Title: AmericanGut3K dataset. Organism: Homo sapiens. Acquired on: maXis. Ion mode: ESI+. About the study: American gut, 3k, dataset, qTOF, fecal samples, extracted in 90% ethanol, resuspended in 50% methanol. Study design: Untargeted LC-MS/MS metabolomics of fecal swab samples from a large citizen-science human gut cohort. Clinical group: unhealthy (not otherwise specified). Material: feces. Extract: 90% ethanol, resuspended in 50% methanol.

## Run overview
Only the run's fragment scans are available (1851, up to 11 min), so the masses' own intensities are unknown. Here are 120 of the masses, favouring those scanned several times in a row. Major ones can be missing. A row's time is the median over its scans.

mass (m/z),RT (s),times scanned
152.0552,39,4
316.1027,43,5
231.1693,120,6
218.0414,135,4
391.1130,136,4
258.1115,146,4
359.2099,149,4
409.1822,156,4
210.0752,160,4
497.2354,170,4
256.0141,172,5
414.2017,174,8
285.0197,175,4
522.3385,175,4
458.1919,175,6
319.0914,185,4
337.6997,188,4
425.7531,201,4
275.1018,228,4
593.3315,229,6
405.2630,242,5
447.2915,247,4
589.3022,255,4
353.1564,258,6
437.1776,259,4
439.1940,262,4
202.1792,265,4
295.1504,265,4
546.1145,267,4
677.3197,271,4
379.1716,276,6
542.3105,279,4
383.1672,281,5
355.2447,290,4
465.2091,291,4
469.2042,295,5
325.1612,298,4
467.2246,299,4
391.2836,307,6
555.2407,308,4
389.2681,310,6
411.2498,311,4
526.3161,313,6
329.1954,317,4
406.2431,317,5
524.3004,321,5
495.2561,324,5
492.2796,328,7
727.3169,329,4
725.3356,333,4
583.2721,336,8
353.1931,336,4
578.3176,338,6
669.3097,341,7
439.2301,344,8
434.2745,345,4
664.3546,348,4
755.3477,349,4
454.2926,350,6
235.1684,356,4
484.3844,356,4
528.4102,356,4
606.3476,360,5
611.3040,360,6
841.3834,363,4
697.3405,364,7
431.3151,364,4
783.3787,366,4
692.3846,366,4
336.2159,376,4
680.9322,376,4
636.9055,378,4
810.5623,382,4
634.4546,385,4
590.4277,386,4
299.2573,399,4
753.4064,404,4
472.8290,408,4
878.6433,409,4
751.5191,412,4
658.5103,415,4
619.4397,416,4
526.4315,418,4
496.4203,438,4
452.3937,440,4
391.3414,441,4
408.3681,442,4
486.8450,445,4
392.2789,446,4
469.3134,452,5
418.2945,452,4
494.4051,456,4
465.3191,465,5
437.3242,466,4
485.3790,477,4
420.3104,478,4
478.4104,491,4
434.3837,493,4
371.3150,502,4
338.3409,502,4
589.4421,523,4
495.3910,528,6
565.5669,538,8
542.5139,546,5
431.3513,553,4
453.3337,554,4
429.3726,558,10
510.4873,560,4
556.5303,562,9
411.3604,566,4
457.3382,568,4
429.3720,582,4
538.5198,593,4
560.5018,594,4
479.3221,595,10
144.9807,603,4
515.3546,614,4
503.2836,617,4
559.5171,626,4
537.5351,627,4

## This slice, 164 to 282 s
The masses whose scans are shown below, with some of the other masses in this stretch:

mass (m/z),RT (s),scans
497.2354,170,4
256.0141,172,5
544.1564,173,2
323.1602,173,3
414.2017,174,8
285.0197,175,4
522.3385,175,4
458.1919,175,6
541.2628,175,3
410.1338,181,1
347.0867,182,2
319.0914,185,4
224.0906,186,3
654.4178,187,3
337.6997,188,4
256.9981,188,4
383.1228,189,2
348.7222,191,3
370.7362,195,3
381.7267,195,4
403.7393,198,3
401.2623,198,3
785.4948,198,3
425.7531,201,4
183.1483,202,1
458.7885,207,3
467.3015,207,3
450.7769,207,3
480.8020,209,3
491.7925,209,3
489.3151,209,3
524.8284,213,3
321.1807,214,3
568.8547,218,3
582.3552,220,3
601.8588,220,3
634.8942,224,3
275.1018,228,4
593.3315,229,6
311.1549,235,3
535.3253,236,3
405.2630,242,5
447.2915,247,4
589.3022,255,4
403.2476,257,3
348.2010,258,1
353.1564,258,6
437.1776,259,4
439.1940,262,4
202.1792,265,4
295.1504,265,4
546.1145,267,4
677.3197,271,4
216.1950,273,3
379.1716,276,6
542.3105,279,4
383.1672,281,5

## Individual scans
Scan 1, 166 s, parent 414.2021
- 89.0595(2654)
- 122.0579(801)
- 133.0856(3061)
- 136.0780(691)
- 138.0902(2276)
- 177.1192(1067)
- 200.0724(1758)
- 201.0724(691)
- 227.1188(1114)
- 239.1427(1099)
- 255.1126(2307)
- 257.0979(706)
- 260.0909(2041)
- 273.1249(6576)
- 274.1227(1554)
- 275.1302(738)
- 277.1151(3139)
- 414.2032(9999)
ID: By mass alone: 133.0856 C6H13O3+, 89.0595 C4H9O2+. Possible markers: 133.0856 (polyethylene glycol unit), 89.0595 (polyethylene glycol unit).

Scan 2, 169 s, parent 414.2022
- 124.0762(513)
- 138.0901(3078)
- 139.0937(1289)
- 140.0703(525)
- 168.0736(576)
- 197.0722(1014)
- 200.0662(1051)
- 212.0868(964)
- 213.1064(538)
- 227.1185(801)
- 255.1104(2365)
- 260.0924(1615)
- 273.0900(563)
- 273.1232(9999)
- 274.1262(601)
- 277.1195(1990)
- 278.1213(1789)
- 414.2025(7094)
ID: Tentative composition C22H28N3O5+. Confidence 0.60.
Ranked candidates for C22H27N3O5 [M+H]+:
COc1cc2c(=O)c(C(=O)O)cn(C3CC3)c2c(OC)c1N1CC2CCCNC2C1 (0.14)
O=C(COC(=O)c1ccc2c(=O)n3c(nc2c1)CCCCCC3)NCC1CCCO1 (0.05)
other (0.81)
Peaks:
m/z 138.0901 C8H12NO+
m/z 140.0703 C7H10NO2+
m/z 200.0662 C7H10N3O4+
m/z 255.1104 C15H15N2O2+
m/z 273.0900 C19H13O2+
m/z 273.1232 C15H17N2O3+
m/z 414.2025 precursor

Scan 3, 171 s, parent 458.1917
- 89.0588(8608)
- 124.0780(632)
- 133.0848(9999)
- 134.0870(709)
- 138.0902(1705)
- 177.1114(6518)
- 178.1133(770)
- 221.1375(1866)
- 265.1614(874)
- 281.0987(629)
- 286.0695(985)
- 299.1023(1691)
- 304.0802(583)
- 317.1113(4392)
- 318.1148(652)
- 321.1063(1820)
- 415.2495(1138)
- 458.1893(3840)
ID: Tentative composition C23H28N3O7+. A better scan would help confirm this. Confidence 0.81.
Peaks:
m/z 89.0588 C4H9O2+
m/z 133.0848 C6H13O3+
m/z 138.0902 C8H12NO+
m/z 177.1114 C8H17O4+
m/z 221.1375 C10H21O5+
m/z 286.0695 C15H12NO5+
m/z 299.1023 C16H15N2O4+
m/z 304.0802 C15H14NO6+
m/z 317.1113 C16H17N2O5+
m/z 321.1063 C15H17N2O6+
m/z 458.1893 precursor

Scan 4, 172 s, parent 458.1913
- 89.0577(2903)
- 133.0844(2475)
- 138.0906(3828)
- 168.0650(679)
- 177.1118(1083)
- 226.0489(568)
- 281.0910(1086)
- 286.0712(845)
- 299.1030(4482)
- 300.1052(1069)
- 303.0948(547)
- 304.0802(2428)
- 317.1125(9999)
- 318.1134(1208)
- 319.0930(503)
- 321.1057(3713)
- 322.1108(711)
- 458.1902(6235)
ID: Tentative composition C23H28N3O7+. A better scan would help confirm this. Confidence 0.81.
Peaks:
m/z 133.0844 C6H13O3+
m/z 138.0906 C8H12NO+
m/z 168.0650 C8H10NO3+
m/z 177.1118 C8H17O4+
m/z 226.0489 C13H8NO3+
m/z 281.0910 C16H13N2O3+
m/z 286.0712 C15H12NO5+
m/z 299.1030 C16H15N2O4+
m/z 303.0948 C15H15N2O5+
m/z 304.0802 C15H14NO6+
m/z 317.1125 C16H17N2O5+
m/z 319.0930 C20H15O4+
m/z 321.1057 C15H17N2O6+
m/z 458.1902 precursor

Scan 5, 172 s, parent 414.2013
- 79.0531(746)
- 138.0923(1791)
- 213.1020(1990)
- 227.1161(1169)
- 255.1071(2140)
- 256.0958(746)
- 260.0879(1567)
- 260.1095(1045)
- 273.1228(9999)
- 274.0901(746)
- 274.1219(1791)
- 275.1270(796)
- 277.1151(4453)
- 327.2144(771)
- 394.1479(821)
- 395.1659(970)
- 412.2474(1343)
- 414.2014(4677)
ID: Tentative composition C22H28N3O5+. Confidence 0.60.
Ranked candidates for C22H27N3O5 [M+H]+:
COc1cc2c(=O)c(C(=O)O)cn(C3CC3)c2c(OC)c1N1CC2CCCNC2C1 (0.20)
other (0.80)
Peaks:
m/z 79.0531 C6H7+
m/z 213.1020 C13H13N2O+
m/z 227.1161 C14H15N2O+
m/z 255.1071 C12H17NO5+•
m/z 256.0958 C15H14NO3+
m/z 273.1228 C15H17N2O3+
m/z 274.1219 C19H16NO+
m/z 277.1151 C14H17N2O4+
m/z 414.2014 precursor

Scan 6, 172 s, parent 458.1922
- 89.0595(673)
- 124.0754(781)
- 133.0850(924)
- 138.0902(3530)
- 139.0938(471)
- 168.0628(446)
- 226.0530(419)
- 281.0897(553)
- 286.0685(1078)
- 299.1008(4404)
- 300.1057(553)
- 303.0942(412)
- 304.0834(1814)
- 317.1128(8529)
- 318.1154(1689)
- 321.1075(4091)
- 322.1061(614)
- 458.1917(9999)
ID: Tentative composition C23H28N3O7+. Confidence 0.82.
Peaks:
m/z 89.0595 C4H9O2+
m/z 124.0754 C7H10NO+
m/z 133.0850 C6H13O3+
m/z 138.0902 C8H12NO+
m/z 281.0897 C16H13N2O3+
m/z 286.0685 C15H12NO5+
m/z 299.1008 C16H15N2O4+
m/z 303.0942 C15H15N2O5+
m/z 317.1128 C16H17N2O5+
m/z 321.1075 C15H17N2O6+
m/z 322.1061 C19H16NO4+
m/z 458.1917 precursor

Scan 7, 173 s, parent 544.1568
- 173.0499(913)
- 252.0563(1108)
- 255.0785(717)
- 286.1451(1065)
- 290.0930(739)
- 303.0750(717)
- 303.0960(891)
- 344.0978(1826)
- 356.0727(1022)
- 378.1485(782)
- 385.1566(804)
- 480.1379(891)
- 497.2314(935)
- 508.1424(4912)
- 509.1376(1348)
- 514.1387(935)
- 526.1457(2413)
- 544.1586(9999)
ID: Precursor loses H2O to 526.1457, CH2O2 + H2O to 480.1379.

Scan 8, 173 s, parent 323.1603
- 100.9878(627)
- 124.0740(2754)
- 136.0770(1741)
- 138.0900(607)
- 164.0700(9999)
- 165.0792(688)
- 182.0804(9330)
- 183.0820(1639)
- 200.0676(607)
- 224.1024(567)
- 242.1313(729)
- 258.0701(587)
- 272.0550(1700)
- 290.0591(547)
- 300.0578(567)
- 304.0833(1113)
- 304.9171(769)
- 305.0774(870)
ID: Tentative composition C16H23N2O5+. A better scan would help confirm this. Confidence 0.81.
Peaks:
m/z 124.0740 C7H10NO+
m/z 138.0900 C8H12NO+
m/z 164.0700 C9H10NO2+
m/z 182.0804 C9H12NO3+

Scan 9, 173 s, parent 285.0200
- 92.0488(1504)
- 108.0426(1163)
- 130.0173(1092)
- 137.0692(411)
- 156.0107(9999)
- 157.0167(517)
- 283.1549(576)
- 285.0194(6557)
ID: Likely Sulfachloropyridazine, Nc1ccc(S(=O)(=O)Nc2ccc(Cl)nn2)cc1 (C10H9ClN4O2S, [M+H]+). Confidence 0.73. Likely class: Benzene and substituted derivatives.
Ranked candidates for C10H9ClN4O2S [M+H]+:
Sulfachloropyridazine, Nc1ccc(S(=O)(=O)Nc2ccc(Cl)nn2)cc1 (0.73)
Sulfaclozine, Nc1ccc(S(=O)(=O)Nc2cncc(Cl)n2)cc1 (0.09)
other (0.18)
Peaks:
m/z 92.0488 C6H6N+ (*c1ccc(N)cc1)
m/z 108.0426 C4H4N4+•
m/z 137.0692 C7H9N2O+
m/z 156.0107 C6H6NO2S+ (*S(=O)(=O)c1ccc(N)cc1)
m/z 285.0194 precursor

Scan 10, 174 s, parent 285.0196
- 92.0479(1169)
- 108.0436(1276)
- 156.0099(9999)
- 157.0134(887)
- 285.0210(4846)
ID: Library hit: Sulfachloropyridazine; C10H9ClN4O2S; [M+H]+; Nc1ccc(S(=O)(=O)Nc2ccc(Cl)nn2)cc1. The spectrum does not separate it from Sulfaclozine (Nc1ccc(S(=O)(=O)Nc2cncc(Cl)n2)cc1).
Peaks:
m/z 108.0436 C6H6NO+
m/z 156.0099 C6H6NO2S+
m/z 285.0210 precursor

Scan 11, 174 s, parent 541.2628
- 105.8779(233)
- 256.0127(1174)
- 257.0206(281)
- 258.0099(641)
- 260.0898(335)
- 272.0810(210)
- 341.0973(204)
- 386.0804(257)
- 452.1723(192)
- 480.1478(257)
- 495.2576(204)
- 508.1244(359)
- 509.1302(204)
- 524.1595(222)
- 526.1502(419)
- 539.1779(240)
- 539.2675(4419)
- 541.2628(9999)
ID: Tentative composition C22H46KO12+. A better scan would help confirm this.

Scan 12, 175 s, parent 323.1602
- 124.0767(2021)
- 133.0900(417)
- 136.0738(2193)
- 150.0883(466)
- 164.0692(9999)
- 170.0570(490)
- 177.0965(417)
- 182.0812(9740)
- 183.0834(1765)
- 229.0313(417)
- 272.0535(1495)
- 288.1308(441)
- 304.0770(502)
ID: Tentative composition C16H23N2O5+. A better scan would help confirm this. Confidence 0.77.
Peaks:
m/z 164.0692 C9H10NO2+
m/z 182.0812 C9H12NO3+

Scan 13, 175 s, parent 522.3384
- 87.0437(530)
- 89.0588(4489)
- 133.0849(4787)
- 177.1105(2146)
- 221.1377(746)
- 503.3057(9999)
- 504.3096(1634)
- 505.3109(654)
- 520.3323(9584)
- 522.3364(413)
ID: By mass alone: 89.0588 C4H9O2+, 87.0437 C4H7O2+. Possible markers: 89.0588 (polyethylene glycol unit).

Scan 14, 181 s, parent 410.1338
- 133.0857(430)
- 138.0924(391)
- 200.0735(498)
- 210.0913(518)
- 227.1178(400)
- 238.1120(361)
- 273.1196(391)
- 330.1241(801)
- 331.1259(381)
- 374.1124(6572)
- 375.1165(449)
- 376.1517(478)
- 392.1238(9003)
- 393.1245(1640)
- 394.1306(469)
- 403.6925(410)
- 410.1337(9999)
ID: Tentative composition C21H20N3O6+. Confidence 0.60.
Peaks:
m/z 210.0913 C14H12NO+
m/z 227.1178 C14H15N2O+
m/z 330.1241 C20H16N3O2+
m/z 374.1124 C21H16N3O4+
m/z 392.1238 C21H18N3O5+
m/z 410.1337 precursor

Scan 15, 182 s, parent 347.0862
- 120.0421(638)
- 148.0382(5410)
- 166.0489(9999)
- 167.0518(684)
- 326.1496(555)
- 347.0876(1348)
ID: Not annotated.

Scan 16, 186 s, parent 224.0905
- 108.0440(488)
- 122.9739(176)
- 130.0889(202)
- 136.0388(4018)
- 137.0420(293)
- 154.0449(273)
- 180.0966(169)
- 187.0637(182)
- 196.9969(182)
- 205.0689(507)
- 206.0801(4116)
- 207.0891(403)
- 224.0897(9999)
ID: C11H14NO4+; most likely C11H13NO4 as [M+H]+. No structure assigned. A better scan would help confirm this. Confidence 0.87.
Ranked candidates for C11H13NO4 [M+H]+:
5-(butanoylamino)-2-hydroxybenzoic acid, CCCC(=O)Nc1ccc(O)c(C(=O)O)c1 (0.12)
2-hydroxy-5-(2-methylpropanoylamino)benzoic acid, CC(C)C(=O)Nc1ccc(O)c(C(=O)O)c1 (0.03)
other (0.85)
Peaks:
m/z 108.0440 C6H6NO+
m/z 136.0388 C7H6NO2+
m/z 206.0801 C11H12NO3+
m/z 224.0897 precursor

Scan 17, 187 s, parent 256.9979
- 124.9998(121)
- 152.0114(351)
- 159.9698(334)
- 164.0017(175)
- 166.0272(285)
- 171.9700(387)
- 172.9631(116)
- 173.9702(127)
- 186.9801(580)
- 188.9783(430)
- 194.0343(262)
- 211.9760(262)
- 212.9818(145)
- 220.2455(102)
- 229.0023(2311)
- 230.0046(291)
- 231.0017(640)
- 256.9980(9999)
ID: [M+H]+ of C9H6Cl2N4O; best candidate, uncertain: 3-amino-6-(2,3-dichlorophenyl)-4H-1,2,4-triazin-5-one, Nc1nnc(-c2cccc(Cl)c2Cl)c(=O)[nH]1. A better scan would help confirm this. Confidence 0.63.
Ranked candidates for C9H6Cl2N4O [M+H]+:
3-amino-6-(2,3-dichlorophenyl)-4H-1,2,4-triazin-5-one, Nc1nnc(-c2cccc(Cl)c2Cl)c(=O)[nH]1 (0.63)
other (0.37)
Peaks:
m/z 159.9698 C6H4Cl2N+
m/z 171.9700 C7H4Cl2N+
m/z 194.0343 C8H7ClN4+•
m/z 211.9760 C8H4Cl2N3+
m/z 229.0023 C8H7Cl2N4+
m/z 256.9980 precursor

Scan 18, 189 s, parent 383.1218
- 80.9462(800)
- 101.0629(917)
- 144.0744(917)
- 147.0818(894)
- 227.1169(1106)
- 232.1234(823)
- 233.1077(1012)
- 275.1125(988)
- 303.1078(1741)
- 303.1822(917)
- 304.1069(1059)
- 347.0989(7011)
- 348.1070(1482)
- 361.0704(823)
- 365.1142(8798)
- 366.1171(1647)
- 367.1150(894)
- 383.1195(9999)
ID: Precursor loses 2 H2O to 347.0989.

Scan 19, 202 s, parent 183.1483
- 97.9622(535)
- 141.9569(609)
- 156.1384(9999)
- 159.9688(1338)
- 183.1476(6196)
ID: C10H19N2O+; most likely C10H18N2O as [M+H]+. No structure assigned. Confidence 0.97.
Peaks:
m/z 156.1384 C9H18NO+
m/z 183.1476 precursor

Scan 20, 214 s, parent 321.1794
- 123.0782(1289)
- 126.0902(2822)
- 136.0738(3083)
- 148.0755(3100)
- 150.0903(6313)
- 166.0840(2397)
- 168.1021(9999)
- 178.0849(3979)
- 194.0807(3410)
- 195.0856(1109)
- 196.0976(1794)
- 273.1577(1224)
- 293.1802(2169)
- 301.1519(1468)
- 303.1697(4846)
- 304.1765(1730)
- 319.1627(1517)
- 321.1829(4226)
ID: C17H25N2O4+; most likely C17H24N2O4 as [M+H]+. No structure assigned. Confidence 0.93.
Peaks:
m/z 126.0902 C7H12NO+
m/z 148.0755 C9H10NO+
m/z 150.0903 C9H12NO+
m/z 168.1021 C9H14NO2+
m/z 178.0849 C10H12NO2+
m/z 194.0807 C10H12NO3+
m/z 273.1577 C16H21N2O2+
m/z 303.1697 C17H23N2O3+
m/z 304.1765 C17H24N2O3+•
m/z 321.1829 precursor

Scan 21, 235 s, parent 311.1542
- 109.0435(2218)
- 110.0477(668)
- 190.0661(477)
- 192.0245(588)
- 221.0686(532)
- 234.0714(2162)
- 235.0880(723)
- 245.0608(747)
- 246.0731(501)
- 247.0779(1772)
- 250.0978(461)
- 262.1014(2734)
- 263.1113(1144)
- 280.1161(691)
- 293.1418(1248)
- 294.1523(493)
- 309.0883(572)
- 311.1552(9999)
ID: [M+H]+ of C19H19FN2O; best candidate, uncertain: N-desmethyl-citalopram, CNCCCC1(c2ccc(F)cc2)OCc2cc(C#N)ccc21. Confidence 0.61.
Ranked candidates for C19H19FN2O [M+H]+:
N-desmethyl-citalopram, CNCCCC1(c2ccc(F)cc2)OCc2cc(C#N)ccc21 (0.61)
[C-]#[N+]c1ccc2c(c1)COC2(CCCNC)c1ccc(F)cc1 (0.21)
other (0.18)
Peaks:
m/z 109.0435 C7H6F+
m/z 190.0661 C11H9FNO+
m/z 221.0686 C14H9N2O+
m/z 234.0714 C16H9FN+
m/z 247.0779 C17H10FN+•
m/z 262.1014 C18H13FN+
m/z 293.1418 C19H18FN2+
m/z 294.1523 C19H19FN2+•
m/z 311.1552 precursor

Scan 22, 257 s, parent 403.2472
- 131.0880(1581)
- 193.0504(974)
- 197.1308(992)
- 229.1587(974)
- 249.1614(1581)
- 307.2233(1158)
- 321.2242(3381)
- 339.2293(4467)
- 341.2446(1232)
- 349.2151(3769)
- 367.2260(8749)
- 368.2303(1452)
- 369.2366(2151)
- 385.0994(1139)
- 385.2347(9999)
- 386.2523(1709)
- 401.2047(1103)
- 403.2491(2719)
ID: Composition C24H35O5+; not identified further. Confidence 1.00.
Peaks:
m/z 197.1308 C15H17+
m/z 229.1587 C16H21O+
m/z 307.2233 C19H31O3+
m/z 339.2293 C23H31O2+
m/z 341.2446 C23H33O2+
m/z 349.2151 C24H29O2+
m/z 367.2260 C24H31O3+
m/z 385.2347 C24H33O4+
m/z 403.2491 precursor

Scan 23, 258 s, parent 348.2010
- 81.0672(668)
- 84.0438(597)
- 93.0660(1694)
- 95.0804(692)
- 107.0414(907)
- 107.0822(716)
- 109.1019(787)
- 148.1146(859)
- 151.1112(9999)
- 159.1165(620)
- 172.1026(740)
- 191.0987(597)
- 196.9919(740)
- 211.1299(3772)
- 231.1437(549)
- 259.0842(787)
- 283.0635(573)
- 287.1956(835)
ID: Composition C16H30NO7+; not identified further. Confidence 0.95.
Peaks:
m/z 151.1112 C10H15O+
m/z 159.1165 C12H15+

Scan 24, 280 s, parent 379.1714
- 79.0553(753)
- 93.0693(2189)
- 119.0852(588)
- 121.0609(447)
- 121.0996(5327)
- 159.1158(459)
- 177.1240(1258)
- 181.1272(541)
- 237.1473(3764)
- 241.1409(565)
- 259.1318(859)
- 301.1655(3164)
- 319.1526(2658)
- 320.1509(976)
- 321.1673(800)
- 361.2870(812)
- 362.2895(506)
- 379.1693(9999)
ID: C18H28NaO7+; most likely C18H28O7 as [M+Na]+. No structure assigned. Confidence 0.96.
Peaks:
m/z 93.0693 C7H9+
m/z 119.0852 C9H11+
m/z 121.0609 C6H10NaO+
m/z 121.0996 C9H13+
m/z 159.1158 C12H15+
m/z 177.1240 C10H18NaO+
m/z 237.1473 C14H21O3+
m/z 259.1318 C16H19O3+
m/z 319.1526 C18H23O5+
m/z 379.1693 precursor

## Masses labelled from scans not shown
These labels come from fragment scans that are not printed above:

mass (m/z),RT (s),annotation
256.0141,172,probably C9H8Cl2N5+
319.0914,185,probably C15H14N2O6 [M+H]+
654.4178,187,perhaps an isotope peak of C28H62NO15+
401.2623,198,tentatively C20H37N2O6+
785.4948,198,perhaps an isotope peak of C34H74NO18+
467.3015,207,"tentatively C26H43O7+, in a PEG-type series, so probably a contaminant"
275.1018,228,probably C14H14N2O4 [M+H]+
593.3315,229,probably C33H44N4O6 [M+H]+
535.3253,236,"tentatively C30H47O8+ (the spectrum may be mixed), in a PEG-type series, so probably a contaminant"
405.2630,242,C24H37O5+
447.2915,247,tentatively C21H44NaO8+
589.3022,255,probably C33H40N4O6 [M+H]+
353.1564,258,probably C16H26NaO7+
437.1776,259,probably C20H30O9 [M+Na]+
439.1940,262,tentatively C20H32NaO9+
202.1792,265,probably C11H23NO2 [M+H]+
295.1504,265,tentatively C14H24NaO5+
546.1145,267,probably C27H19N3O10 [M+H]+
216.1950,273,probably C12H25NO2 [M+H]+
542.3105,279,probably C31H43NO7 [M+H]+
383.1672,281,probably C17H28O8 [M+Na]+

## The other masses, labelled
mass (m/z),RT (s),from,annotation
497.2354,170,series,"likely an ethoxylated polymer, in a series with steps of C2H4O"
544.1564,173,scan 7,unassigned
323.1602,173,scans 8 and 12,tentatively C16H23N2O5+
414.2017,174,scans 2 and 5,tentatively C22H28N3O5+
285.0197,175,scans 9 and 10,"likely Sulfachloropyridazine, C10H9ClN4O2S [M+H]+, often an added standard"
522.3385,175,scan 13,unassigned
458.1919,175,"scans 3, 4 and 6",tentatively C23H28N3O7+
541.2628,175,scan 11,"tentatively C22H46KO12+, in a PEG-type series, so probably a contaminant"
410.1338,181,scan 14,tentatively C21H20N3O6+
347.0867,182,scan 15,unassigned
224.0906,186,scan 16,probably C11H13NO4 [M+H]+
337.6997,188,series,"likely an ethoxylated polymer, in a series with steps of C2H4O"
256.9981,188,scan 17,"tentatively 3-amino-6-(2,3-dichlorophenyl)-4H-1,2,4-triazin-5-one, C9H6Cl2N4O [M+H]+"
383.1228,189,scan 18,unassigned
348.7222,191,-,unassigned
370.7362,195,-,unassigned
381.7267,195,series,"likely an ethoxylated polymer, in a series with steps of C2H4O"
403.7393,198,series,"likely an ethoxylated polymer, in a series with steps of C2H4O"
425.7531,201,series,"likely an ethoxylated polymer, in a series with steps of C2H4O"
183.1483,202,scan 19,probably C10H18N2O [M+H]+
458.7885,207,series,"likely an ethoxylated polymer, in a series with steps of C2H4O"
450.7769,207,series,"likely an ethoxylated polymer, in a series with steps of C2H4O"
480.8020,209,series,"likely an ethoxylated polymer, in a series with steps of C2H4O"
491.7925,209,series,"likely an ethoxylated polymer, in a series with steps of C2H4O"
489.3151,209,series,"likely an ethoxylated polymer, in a series with steps of C2H4O"
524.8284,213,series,"likely an ethoxylated polymer, in a series with steps of C2H4O"
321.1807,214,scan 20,probably C17H24N2O4 [M+H]+
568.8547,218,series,"likely an ethoxylated polymer, in a series with steps of C2H4O"
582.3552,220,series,"likely an ethoxylated polymer, in a series with steps of C2H4O"
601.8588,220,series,"likely an ethoxylated polymer, in a series with steps of C2H4O"
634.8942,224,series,"likely an ethoxylated polymer, in a series with steps of C2H4O"
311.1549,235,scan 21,"tentatively N-desmethyl-citalopram, C19H19FN2O [M+H]+"
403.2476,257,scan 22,C24H35O5+
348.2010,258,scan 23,C16H30NO7+
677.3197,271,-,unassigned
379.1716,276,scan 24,probably C18H28O7 [M+Na]+